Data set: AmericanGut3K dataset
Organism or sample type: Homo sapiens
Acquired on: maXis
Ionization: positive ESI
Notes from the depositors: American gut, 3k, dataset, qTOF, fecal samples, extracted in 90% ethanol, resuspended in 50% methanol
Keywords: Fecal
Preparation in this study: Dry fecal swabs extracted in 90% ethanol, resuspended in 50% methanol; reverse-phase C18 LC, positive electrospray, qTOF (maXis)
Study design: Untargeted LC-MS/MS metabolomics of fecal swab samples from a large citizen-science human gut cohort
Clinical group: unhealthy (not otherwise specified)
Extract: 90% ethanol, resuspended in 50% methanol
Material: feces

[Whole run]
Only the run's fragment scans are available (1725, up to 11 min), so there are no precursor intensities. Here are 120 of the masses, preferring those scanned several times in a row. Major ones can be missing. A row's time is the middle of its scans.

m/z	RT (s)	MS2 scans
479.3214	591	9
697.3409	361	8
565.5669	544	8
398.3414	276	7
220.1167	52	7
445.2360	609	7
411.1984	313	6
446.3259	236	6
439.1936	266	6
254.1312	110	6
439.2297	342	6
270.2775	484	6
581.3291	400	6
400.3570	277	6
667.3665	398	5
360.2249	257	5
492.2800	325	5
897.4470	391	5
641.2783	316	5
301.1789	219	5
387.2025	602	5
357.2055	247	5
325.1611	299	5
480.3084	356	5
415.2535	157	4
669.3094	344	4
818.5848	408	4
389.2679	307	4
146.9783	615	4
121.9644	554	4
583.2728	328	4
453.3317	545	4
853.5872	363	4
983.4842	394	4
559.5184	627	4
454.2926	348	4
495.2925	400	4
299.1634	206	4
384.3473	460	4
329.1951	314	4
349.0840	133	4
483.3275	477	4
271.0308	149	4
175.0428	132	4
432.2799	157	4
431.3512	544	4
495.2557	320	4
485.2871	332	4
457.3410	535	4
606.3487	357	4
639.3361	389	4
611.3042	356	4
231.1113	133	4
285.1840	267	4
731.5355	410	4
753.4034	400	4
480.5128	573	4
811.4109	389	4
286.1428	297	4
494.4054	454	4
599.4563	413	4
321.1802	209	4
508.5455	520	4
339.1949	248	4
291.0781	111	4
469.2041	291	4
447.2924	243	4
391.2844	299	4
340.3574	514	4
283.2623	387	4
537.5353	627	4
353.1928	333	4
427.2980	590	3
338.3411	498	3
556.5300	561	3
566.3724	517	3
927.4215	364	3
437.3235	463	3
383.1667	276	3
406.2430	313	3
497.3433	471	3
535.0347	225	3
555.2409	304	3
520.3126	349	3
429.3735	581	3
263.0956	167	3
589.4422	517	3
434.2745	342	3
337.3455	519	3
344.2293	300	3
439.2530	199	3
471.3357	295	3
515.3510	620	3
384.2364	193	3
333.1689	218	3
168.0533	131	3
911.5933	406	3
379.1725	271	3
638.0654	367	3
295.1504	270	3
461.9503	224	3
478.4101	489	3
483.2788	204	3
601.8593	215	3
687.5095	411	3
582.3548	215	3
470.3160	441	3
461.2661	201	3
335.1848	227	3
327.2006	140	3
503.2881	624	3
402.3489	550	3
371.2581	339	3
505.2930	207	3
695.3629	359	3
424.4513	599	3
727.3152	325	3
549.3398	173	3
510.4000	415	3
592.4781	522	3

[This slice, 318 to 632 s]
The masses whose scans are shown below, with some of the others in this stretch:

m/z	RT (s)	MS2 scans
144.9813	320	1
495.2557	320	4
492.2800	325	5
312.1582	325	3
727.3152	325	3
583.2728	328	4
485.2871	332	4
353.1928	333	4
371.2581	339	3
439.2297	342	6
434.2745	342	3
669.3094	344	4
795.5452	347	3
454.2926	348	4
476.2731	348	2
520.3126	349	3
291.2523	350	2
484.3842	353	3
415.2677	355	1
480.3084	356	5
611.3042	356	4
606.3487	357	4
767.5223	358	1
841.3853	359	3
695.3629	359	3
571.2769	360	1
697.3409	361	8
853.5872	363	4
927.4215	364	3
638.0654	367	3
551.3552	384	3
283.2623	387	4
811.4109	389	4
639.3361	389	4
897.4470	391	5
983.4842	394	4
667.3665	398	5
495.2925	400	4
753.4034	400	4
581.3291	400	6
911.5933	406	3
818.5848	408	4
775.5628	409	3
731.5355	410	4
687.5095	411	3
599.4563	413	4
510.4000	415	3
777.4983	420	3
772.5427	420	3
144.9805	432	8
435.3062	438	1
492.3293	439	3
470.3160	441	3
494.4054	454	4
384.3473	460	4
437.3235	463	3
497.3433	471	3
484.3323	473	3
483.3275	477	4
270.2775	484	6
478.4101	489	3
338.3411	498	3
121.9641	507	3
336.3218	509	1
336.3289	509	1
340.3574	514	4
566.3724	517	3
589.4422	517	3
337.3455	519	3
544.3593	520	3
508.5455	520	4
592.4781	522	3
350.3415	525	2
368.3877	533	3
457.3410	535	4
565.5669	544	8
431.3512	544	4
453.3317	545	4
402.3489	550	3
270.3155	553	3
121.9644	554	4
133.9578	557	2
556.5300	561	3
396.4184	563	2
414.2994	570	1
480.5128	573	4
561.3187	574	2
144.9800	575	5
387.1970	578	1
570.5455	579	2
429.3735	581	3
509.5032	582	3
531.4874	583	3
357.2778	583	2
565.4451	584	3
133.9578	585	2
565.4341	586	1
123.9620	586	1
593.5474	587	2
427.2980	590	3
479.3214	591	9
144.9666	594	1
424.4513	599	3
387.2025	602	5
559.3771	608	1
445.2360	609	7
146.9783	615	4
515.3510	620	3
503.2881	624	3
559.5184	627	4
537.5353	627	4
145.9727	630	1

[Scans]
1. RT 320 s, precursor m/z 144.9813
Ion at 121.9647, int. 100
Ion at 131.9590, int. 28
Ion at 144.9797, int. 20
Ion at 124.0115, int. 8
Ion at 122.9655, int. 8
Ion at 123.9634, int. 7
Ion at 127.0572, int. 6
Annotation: Reads as inorganic or metal-containing ion.

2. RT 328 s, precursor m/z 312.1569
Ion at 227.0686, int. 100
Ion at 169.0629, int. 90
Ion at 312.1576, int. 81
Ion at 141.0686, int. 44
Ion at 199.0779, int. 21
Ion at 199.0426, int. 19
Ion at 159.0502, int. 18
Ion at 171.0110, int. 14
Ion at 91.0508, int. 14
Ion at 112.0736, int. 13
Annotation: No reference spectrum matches. Formula: undetermined. Small ions: 141.0686 C11H9+.

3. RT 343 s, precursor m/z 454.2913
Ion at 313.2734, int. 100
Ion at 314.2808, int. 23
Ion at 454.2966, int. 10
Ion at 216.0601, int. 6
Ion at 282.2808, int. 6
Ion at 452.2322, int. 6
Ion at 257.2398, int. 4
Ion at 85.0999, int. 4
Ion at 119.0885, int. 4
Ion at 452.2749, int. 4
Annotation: Lipid: LPE 16:0 (C21H44NO7P, [M+H]+). The spectrum gives chain length, not branching or attachment site.
Assigned peaks: 85.0999: C6H13+ | 216.0601: C5H15NO6P+

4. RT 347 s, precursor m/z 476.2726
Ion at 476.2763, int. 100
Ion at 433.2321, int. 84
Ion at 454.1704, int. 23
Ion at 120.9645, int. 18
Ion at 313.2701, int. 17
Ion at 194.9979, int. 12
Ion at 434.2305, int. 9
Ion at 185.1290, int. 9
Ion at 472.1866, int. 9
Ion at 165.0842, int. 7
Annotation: Comes out with scan 3, and together they fit one molecule, C21H44NO7P, as [M+H]+ there and [M+Na]+ here. Going by this scan only: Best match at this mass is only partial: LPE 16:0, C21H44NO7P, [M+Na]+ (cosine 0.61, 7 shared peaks). Formula: undetermined.

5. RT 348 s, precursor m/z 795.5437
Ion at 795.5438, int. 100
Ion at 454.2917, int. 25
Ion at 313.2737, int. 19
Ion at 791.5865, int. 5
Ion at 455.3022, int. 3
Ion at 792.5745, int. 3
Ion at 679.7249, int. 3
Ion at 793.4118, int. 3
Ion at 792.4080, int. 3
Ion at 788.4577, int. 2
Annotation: Ion formula probably C39H80NaO14+. This ion alone may not settle the call.

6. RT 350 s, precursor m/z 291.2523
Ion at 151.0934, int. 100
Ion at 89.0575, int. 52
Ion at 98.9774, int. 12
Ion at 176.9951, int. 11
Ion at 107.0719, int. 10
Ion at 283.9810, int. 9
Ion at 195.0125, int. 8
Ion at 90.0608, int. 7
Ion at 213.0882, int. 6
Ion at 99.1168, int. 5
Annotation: Likely formula C16H34O4 ([M+H]+, ion C16H35O4+). Much of the strong signal is not assigned to this ion.

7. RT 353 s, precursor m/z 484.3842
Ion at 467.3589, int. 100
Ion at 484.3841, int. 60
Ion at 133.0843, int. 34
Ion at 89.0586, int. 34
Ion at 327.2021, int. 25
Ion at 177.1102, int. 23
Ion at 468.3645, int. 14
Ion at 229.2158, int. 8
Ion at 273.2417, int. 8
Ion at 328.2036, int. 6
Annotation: Ion formula probably C24H54NO8+. A better scan would help confirm this.

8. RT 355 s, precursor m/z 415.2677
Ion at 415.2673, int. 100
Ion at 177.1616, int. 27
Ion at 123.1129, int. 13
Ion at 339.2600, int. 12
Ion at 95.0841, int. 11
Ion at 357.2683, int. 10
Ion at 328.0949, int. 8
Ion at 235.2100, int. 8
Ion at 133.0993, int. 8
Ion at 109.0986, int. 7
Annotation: Ion formula probably C22H39O7+. A better scan would help confirm this.

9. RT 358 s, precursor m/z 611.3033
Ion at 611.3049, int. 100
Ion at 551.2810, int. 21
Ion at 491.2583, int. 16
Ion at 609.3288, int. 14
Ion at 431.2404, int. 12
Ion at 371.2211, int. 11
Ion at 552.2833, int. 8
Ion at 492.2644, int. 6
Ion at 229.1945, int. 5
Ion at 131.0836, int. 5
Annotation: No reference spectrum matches. Formula: undetermined.

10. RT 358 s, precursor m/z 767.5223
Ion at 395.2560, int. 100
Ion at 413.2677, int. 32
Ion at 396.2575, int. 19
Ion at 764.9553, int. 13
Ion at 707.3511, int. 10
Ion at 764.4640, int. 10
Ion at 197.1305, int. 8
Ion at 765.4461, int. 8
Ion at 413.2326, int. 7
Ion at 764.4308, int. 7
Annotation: Ion formula probably C48H72NaO6+.
Assigned peaks: 197.1305: C15H17+ | 395.2560: C26H35O3+ | 413.2677: C26H37O4+

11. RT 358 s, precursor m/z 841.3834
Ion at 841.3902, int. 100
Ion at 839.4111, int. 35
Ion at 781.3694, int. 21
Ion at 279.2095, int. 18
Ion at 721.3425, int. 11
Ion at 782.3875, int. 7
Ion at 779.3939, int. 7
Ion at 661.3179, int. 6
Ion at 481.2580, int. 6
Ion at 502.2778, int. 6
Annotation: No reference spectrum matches. Formula: undetermined. Losses from the precursor: C6H12O6 to 661.3179.

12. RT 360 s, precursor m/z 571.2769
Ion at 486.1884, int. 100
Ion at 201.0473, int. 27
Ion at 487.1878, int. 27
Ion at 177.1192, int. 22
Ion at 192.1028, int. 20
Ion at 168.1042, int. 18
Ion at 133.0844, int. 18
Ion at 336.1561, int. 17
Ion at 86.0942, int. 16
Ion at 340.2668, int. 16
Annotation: Ion formula probably C34H39N2O6+. A better scan would help confirm this.

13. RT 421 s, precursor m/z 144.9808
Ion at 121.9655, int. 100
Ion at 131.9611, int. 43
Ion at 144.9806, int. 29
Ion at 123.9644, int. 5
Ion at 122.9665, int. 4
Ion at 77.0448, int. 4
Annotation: Reads as inorganic or metal-containing ion.

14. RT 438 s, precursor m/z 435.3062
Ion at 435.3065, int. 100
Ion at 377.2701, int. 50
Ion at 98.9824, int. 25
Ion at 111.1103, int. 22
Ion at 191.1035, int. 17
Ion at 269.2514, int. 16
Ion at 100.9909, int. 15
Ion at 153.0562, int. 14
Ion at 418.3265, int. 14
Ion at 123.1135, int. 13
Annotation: Ion formula probably C24H44NaO5+. This ion alone may not settle the call.

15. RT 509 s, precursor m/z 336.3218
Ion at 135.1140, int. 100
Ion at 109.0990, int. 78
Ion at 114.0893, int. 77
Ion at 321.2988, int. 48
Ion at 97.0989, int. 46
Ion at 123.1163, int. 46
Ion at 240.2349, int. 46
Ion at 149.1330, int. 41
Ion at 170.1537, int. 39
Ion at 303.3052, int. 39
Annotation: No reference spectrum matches. Formula: undetermined. Small ions: 123.1163 C9H15+.

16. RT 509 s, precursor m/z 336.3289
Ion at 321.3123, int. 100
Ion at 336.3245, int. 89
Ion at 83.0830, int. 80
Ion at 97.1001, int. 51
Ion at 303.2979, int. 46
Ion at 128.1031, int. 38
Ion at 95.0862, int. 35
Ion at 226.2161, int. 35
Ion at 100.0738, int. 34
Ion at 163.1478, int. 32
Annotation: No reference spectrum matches. Formula: undetermined. Small ions: 97.1001 C7H13+.

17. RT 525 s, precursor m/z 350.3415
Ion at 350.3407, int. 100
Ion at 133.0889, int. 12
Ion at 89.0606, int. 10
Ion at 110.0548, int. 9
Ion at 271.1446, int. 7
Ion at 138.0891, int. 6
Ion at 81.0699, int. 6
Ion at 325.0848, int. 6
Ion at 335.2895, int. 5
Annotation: Ion formula probably C23H44NO+. A better scan would help confirm this.

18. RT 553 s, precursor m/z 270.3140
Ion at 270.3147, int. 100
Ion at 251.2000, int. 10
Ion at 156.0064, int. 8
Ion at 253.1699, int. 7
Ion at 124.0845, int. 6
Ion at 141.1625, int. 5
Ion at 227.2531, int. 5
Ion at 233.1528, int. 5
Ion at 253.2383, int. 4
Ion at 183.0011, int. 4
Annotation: The ion is C18H40N+. A better scan would help confirm this.

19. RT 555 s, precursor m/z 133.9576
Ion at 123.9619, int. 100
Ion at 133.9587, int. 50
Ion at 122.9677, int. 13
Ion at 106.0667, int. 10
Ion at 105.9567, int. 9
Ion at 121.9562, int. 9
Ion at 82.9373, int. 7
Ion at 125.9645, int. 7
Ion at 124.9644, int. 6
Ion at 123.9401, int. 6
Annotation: Reads as inorganic or metal-containing ion.

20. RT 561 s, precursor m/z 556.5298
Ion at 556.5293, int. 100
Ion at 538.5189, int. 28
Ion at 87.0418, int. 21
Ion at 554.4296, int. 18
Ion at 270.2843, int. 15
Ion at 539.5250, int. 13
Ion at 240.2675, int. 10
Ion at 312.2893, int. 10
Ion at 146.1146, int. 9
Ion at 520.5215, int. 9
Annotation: Ion formula probably C34H70NO4+.

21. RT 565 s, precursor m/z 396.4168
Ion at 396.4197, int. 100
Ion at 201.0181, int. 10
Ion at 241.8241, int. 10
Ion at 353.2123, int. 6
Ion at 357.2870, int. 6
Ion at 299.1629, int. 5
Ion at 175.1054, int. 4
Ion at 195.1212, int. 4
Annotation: Ion formula probably C26H54NO+. A better scan would help confirm this.

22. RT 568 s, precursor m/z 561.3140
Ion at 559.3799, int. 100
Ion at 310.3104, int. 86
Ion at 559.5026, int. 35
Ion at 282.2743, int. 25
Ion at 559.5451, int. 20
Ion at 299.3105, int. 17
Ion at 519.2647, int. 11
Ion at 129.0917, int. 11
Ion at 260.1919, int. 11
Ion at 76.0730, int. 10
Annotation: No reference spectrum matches. Formula: undetermined. Losses from the precursor: C3H6 to 519.2647.

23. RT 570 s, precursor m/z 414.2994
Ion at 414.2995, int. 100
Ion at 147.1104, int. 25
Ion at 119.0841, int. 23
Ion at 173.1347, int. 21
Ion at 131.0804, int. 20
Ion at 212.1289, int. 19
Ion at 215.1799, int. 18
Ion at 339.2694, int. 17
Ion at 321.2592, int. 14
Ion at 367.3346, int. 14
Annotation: Ion formula probably C26H40NO3+.

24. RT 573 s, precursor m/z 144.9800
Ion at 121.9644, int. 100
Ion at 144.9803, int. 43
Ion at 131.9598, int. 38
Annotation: Reads as inorganic or metal-containing ion.

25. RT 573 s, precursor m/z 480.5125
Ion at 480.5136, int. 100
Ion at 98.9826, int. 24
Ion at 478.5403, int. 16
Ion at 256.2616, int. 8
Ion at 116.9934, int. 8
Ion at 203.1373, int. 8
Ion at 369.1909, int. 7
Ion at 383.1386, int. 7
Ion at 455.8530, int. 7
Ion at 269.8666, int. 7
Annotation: Ion formula probably C32H66NO+. A better scan would help confirm this.

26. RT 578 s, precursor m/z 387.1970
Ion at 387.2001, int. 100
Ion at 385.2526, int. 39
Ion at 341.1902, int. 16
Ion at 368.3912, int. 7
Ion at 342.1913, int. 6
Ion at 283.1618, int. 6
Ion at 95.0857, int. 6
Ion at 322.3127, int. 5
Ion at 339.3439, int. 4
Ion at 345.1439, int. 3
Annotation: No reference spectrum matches. Formula: undetermined. Losses from the precursor: CH2O2 to 341.1902. Small ions: 95.0857 C7H11+.

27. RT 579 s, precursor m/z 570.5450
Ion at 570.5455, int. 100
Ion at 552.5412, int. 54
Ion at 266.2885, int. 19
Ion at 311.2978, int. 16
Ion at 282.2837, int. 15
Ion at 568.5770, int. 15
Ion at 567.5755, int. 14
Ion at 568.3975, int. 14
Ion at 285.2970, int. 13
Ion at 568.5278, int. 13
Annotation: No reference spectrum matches. Formula: undetermined.

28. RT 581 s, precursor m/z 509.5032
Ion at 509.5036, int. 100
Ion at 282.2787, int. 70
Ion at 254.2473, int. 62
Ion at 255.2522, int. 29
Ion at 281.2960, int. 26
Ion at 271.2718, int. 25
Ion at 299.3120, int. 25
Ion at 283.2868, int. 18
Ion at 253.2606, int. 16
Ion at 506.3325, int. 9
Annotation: Ion formula probably C32H65N2O2+. A better scan would help confirm this.
Possible structures for C32H64N2O2 [M+H]+ (probability): N-[2-(tetradecanoylamino)ethyl]hexadecanamide, CCCCCCCCCCCCCCCC(=O)NCCNC(=O)CCCCCCCCCCCCC, p=9% | N-[4-(tetradecanoylamino)butyl]tetradecanamide, CCCCCCCCCCCCCC(=O)NCCCCNC(=O)CCCCCCCCCCCCC, p=3% | not listed, p=88%
Assigned peaks: 253.2606: C16H33N2+ | 254.2473: C16H32NO+ | 271.2718: C16H35N2O+ | 282.2787: C18H36NO+ | 509.5036: C32H65N2O2+ (precursor)

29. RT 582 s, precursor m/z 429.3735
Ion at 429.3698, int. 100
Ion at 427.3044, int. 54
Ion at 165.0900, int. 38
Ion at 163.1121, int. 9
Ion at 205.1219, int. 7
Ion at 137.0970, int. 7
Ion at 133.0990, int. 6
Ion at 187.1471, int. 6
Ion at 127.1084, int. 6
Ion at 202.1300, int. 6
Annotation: The ion is C29H49O2+.

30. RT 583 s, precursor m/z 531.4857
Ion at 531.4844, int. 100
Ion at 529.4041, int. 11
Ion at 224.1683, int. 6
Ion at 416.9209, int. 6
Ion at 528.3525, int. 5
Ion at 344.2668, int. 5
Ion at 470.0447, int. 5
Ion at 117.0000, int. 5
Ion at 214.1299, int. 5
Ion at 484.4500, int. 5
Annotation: Ion formula probably C32H64N2NaO2+. This ion alone may not settle the call.

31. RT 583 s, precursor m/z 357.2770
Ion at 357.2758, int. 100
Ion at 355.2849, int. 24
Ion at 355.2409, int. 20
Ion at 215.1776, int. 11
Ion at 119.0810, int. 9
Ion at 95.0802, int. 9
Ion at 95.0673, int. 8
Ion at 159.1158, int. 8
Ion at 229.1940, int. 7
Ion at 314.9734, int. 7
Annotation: The ion is C24H37O2+. A better scan would help confirm this.

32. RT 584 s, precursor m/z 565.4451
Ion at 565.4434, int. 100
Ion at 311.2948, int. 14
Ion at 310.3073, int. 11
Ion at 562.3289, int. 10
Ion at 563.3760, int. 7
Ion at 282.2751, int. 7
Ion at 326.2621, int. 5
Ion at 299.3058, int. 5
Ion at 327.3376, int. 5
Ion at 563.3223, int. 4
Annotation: Ion formula probably C32H62NaO6+. This ion alone may not settle the call.

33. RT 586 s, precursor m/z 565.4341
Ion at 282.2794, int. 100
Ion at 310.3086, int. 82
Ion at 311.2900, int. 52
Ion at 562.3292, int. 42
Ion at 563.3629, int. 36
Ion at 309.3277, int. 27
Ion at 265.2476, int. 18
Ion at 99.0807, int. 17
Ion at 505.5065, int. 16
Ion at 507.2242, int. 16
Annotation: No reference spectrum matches. Formula: undetermined. Small ions: 99.0807 C6H11O+.

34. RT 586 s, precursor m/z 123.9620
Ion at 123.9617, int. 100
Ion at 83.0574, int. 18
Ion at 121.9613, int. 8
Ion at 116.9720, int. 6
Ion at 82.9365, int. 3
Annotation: Reads as inorganic or metal-containing ion. A better scan would help confirm this.

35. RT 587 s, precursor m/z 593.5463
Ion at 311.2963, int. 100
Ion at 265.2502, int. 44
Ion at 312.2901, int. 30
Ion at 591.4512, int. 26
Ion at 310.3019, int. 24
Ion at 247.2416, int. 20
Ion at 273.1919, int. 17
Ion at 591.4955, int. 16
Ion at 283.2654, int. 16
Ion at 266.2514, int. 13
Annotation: Ion formula probably C38H73O4+. A better scan would help confirm this.

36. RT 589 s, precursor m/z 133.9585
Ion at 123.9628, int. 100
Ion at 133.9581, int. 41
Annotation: Reads as inorganic or metal-containing ion.

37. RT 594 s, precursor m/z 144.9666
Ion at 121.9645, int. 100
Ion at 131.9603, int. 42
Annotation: Reads as inorganic or metal-containing ion.

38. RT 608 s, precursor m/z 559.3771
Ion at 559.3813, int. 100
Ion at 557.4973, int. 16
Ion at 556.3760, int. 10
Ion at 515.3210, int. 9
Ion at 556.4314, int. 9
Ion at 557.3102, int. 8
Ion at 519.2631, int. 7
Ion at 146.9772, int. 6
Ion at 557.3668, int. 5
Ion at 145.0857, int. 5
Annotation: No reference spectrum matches. Formula: undetermined. Small ions: 145.0857 C7H13O3+.

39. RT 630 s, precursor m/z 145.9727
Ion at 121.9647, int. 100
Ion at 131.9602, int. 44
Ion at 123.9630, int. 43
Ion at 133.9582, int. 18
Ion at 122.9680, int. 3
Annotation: Reads as inorganic or metal-containing ion.

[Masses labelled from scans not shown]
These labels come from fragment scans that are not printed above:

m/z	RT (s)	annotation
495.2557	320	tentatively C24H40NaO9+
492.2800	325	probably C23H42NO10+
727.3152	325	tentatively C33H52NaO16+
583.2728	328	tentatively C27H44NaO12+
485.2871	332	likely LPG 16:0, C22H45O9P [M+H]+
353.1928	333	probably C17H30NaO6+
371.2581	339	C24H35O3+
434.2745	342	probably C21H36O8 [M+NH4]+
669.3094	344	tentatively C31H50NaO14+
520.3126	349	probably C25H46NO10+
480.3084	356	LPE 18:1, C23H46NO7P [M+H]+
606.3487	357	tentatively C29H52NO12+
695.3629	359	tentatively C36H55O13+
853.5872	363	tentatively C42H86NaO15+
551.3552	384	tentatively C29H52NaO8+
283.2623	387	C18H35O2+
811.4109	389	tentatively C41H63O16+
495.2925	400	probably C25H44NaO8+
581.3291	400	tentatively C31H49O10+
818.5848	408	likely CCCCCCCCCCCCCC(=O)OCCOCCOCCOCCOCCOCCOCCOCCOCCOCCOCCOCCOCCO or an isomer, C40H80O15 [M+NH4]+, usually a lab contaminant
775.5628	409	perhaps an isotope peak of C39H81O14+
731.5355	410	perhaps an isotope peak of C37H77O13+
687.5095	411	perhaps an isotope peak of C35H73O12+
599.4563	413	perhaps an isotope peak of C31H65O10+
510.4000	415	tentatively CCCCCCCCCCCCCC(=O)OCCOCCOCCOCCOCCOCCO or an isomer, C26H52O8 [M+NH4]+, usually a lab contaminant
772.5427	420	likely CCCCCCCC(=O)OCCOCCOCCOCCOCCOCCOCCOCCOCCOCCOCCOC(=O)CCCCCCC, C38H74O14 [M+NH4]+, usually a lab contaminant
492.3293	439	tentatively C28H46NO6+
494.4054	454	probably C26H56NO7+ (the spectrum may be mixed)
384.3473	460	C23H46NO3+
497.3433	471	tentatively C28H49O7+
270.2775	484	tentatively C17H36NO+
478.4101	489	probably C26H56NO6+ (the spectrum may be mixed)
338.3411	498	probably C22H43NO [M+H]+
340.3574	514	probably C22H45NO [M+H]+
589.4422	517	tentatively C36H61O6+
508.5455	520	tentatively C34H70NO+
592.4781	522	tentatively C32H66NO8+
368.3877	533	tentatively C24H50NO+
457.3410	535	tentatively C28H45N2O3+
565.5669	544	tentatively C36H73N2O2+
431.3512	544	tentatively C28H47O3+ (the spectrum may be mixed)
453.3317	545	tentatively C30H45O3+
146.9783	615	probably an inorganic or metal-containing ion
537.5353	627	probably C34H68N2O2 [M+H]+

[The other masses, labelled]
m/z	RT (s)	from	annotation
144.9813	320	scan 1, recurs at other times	probably an inorganic or metal-containing ion (perhaps background, or a peak's tail)
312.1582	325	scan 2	not assigned
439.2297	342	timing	probably [M+Na]+ of the molecule that gives 434.2745 (C21H36O8)
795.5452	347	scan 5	tentatively C39H80NaO14+
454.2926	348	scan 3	LPE 16:0, C21H44NO7P [M+H]+
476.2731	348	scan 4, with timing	probably [M+Na]+ of the molecule that gives 454.2926 (LPE 16:0)
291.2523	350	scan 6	probably C16H34O4 [M+H]+ (the spectrum may be mixed)
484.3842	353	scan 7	tentatively C24H54NO8+
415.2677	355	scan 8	tentatively C22H39O7+
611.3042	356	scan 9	not assigned
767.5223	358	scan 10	tentatively C48H72NaO6+
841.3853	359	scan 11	not assigned
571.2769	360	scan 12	tentatively C34H39N2O6+
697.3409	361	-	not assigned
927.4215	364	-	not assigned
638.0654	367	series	probably an ethoxylated polymer, in a series with steps of C2H4O
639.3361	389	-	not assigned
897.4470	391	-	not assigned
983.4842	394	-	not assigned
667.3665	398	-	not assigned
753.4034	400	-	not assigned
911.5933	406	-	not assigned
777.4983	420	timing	probably [M+Na]+ of the molecule that gives 772.5427 (C38H74O14), usually a lab contaminant
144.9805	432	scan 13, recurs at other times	probably an inorganic or metal-containing ion (perhaps background, or a peak's tail)
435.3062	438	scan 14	tentatively C24H44NaO5+
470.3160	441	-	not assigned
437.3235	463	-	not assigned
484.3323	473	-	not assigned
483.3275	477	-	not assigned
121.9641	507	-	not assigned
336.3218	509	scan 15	not assigned
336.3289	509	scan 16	not assigned
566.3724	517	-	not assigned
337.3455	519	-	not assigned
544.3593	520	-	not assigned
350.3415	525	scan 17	tentatively C23H44NO+
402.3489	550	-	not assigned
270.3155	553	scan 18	probably C18H40N+
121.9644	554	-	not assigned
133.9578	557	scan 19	probably an inorganic or metal-containing ion
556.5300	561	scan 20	tentatively C34H70NO4+
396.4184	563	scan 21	tentatively C26H54NO+
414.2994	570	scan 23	tentatively C26H40NO3+
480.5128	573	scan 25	tentatively C32H66NO+
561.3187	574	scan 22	not assigned
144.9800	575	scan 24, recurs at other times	probably an inorganic or metal-containing ion (perhaps background, or a peak's tail)
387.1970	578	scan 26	not assigned
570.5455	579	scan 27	not assigned
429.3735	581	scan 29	probably C29H49O2+
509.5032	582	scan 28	tentatively C32H65N2O2+
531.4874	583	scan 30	tentatively C32H64N2NaO2+
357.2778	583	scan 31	probably C24H37O2+
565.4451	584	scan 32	tentatively C32H62NaO6+
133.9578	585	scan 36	probably an inorganic or metal-containing ion
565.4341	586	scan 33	not assigned
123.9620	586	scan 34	probably an inorganic or metal-containing ion
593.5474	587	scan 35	tentatively C38H73O4+
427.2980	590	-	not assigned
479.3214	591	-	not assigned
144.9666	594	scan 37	probably an inorganic or metal-containing ion
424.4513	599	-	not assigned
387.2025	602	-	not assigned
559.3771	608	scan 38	not assigned
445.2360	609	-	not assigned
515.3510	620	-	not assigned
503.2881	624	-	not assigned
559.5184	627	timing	probably [M+Na]+ of the molecule that gives 537.5353 (C34H68N2O2)
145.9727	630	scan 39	probably an inorganic or metal-containing ion

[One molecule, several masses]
- At 342 s, 2 masses probably come from one molecule, C21H36O8: 434.2745 [M+NH4]+ and 439.2297 [M+Na]+.
- At 348 s, 2 masses probably come from one molecule, LPE 16:0 (C21H44NO7P): 454.2926 [M+H]+ and 476.2731 [M+Na]+.
- At 420 s, 2 masses probably come from one molecule, likely CCCCCCCC(=O)OCCOCCOCCOCCOCCOCCOCCOCCOCCOCCOCCOC(=O)CCCCCCC (C38H74O14), usually a lab contaminant: 772.5427 [M+NH4]+ and 777.4983 [M+Na]+.
- At 627 s, 2 masses probably come from one molecule, C34H68N2O2: 537.5353 [M+H]+ and 559.5184 [M+Na]+.